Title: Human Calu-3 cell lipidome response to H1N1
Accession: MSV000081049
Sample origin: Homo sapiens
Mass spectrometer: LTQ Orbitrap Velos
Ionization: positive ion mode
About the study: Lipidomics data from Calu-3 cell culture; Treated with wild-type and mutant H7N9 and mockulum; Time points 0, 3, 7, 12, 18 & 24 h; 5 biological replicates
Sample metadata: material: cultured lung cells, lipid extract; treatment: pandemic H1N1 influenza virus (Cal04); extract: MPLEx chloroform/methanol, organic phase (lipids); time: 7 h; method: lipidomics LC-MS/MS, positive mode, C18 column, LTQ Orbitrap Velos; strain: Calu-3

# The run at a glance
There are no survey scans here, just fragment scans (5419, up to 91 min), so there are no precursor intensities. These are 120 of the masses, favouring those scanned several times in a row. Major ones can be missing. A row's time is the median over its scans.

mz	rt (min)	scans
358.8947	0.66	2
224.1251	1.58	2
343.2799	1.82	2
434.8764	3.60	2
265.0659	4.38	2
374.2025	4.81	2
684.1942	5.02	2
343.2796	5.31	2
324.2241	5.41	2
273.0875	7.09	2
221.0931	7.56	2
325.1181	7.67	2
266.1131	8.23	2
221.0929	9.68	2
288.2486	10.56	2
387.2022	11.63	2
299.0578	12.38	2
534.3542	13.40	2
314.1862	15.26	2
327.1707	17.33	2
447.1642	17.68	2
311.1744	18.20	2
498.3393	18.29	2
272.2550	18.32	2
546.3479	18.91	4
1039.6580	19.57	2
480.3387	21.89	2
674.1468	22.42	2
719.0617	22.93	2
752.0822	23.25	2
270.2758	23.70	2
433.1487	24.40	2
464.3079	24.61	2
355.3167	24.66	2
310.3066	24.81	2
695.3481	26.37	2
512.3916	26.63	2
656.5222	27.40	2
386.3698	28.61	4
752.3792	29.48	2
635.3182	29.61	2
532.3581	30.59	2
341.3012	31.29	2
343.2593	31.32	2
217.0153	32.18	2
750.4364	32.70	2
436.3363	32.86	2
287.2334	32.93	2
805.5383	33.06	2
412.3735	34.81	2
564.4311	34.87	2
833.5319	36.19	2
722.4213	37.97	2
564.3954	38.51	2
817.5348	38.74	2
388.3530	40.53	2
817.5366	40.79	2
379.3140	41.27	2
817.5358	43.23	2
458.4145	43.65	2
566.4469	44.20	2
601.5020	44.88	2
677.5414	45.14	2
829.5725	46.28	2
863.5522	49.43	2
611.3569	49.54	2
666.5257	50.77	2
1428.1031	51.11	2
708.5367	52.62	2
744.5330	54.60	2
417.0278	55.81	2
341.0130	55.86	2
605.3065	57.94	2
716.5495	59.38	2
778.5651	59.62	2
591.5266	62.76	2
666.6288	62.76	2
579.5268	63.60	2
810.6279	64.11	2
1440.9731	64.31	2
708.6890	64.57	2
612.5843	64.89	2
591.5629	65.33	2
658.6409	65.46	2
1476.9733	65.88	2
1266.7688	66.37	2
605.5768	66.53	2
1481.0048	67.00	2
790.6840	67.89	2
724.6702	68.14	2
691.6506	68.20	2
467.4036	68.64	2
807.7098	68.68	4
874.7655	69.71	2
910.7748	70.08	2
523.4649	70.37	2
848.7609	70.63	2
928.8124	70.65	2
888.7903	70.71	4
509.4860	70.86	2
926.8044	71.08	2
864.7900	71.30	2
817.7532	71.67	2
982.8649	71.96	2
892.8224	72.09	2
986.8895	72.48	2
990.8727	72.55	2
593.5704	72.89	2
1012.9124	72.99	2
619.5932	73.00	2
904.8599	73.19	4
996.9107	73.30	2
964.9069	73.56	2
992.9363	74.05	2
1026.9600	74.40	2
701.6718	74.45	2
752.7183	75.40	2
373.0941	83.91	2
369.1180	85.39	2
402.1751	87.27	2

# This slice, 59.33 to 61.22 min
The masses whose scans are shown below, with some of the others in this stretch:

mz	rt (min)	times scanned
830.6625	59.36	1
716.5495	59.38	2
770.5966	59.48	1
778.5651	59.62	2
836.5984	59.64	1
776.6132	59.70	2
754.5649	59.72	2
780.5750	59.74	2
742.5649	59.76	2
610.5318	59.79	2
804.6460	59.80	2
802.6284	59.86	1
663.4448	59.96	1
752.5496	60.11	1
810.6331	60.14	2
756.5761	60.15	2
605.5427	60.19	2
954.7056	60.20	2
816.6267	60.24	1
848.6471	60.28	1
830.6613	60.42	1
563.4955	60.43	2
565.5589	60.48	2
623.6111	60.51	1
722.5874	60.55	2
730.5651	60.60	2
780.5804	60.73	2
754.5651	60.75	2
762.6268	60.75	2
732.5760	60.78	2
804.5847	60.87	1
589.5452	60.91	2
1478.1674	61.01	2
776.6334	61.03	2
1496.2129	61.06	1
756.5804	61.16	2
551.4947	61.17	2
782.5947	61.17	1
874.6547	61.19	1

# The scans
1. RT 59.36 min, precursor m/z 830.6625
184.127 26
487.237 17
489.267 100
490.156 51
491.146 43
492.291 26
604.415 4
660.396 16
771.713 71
Ion formula probably C47H93NO8P+.

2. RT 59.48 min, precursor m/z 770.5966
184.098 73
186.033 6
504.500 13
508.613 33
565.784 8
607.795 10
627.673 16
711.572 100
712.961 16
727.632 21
Ion formula probably C44H83NO7P+. The selected precursor is its M+2 isotope peak.

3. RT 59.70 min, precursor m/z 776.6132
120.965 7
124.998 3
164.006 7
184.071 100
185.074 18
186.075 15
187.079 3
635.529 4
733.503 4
Ion formula probably C43H87NO8P+. This scan alone may not settle the call.

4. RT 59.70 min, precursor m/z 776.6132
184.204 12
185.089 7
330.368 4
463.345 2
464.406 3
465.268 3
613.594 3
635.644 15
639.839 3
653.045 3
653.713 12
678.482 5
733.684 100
Ion formula probably C43H87NO8P+. This scan alone may not settle the call. Some main peaks are unassigned, so the spectrum may be mixed.

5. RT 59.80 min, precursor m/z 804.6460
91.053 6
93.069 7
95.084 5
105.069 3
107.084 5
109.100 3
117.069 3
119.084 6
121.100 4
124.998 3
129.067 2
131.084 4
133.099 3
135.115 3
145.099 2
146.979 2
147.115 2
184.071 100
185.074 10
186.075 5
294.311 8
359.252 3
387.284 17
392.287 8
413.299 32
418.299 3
Ion formula probably C45H91NO8P+. This scan alone may not settle the call.

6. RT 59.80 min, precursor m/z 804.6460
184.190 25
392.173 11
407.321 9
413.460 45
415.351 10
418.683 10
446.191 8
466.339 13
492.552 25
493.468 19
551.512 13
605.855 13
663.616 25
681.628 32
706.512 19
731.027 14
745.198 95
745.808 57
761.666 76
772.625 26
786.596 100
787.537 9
Ion formula probably C45H91NO8P+. This scan alone may not settle the call. Some main peaks are unassigned, so the spectrum may be mixed.

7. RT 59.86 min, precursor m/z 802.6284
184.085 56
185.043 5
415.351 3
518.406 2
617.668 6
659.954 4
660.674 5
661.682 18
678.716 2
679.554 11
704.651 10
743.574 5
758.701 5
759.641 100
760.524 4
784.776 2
Ion formula probably C45H89NO8P+. This scan alone may not settle the call. Some main peaks are unassigned, so the spectrum may be mixed.

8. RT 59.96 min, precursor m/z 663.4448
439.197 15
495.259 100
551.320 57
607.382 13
Mass differences fit C4H8 to 607.382. Candidate ion formulas, none certain: C38H63O9+ 0.23.

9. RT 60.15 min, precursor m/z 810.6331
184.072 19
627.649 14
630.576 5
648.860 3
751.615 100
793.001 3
Ion formula probably C47H89NO7P+. This scan alone may not settle the call. Some main peaks are unassigned, so the spectrum may be mixed.

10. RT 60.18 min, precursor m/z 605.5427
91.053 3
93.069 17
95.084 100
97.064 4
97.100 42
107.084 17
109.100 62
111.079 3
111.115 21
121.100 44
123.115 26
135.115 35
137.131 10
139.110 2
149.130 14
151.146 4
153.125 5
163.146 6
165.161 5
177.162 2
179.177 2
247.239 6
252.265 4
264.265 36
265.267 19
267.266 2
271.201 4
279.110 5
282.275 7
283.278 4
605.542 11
Ion formula probably C39H71O4+. The selected precursor is its M+2 isotope peak.

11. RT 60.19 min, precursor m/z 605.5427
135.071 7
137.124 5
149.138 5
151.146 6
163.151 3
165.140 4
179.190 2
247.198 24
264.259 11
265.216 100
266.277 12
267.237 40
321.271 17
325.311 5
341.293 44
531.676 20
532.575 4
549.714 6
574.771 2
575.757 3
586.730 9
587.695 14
Ion formula probably C39H71O4+. The selected precursor is its M+2 isotope peak.

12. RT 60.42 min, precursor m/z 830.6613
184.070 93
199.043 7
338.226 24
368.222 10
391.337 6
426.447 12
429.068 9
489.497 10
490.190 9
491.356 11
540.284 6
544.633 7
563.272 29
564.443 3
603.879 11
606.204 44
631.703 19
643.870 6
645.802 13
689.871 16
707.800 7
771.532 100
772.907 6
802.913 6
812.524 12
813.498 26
Ion formula probably C47H93NO8P+.

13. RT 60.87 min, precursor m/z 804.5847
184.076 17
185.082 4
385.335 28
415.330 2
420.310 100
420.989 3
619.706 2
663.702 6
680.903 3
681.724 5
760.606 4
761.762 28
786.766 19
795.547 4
A weak lead: PE O-40:4, C45H84NO7P, [M+Na]+. Another ion of the same compound would help confirm this.
Peak formulas, by exact mass:
  m/z 385.335 C26H43NO+•
  m/z 184.076 C12H10NO+

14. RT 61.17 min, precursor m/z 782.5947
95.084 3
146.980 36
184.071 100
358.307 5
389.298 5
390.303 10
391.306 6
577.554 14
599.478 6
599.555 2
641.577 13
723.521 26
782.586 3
Mass differences fit C3H9N to 723.521, C2H8NO4P to 641.577.

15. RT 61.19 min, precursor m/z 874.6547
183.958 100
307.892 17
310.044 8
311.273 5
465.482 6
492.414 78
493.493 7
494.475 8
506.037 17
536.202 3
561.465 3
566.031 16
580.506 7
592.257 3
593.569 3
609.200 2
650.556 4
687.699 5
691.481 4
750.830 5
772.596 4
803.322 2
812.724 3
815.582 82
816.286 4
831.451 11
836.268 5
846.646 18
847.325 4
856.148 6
Ion formula probably C48H93NO10P+. This scan alone may not settle the call.

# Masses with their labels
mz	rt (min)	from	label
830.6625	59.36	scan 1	tentatively C47H93NO8P+
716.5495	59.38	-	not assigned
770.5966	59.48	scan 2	perhaps an isotope peak of C44H83NO7P+
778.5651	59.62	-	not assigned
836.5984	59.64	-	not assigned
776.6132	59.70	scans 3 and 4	tentatively C43H87NO8P+
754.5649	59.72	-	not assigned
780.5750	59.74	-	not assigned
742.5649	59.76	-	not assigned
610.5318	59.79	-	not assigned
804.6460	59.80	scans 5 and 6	tentatively C45H91NO8P+
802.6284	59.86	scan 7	tentatively C45H89NO8P+ (the spectrum may be mixed)
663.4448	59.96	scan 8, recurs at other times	not assigned (perhaps background, or a peak's tail)
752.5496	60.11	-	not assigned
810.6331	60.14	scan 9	tentatively C47H89NO7P+ (the spectrum may be mixed)
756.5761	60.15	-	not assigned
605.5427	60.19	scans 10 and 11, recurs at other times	perhaps an isotope peak of C39H71O4+ (perhaps background, or a peak's tail)
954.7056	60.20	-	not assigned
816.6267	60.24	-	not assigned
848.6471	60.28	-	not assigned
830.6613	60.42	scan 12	tentatively C47H93NO8P+
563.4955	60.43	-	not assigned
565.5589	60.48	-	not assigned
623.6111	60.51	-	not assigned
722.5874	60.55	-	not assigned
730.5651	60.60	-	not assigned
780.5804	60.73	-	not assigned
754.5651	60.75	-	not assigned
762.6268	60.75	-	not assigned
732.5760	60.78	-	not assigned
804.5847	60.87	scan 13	tentatively PE O-40:4, C45H84NO7P [M+Na]+
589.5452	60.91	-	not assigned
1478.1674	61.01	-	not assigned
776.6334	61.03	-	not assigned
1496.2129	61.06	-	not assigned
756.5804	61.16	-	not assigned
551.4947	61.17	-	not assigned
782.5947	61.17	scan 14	not assigned
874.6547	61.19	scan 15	tentatively C48H93NO10P+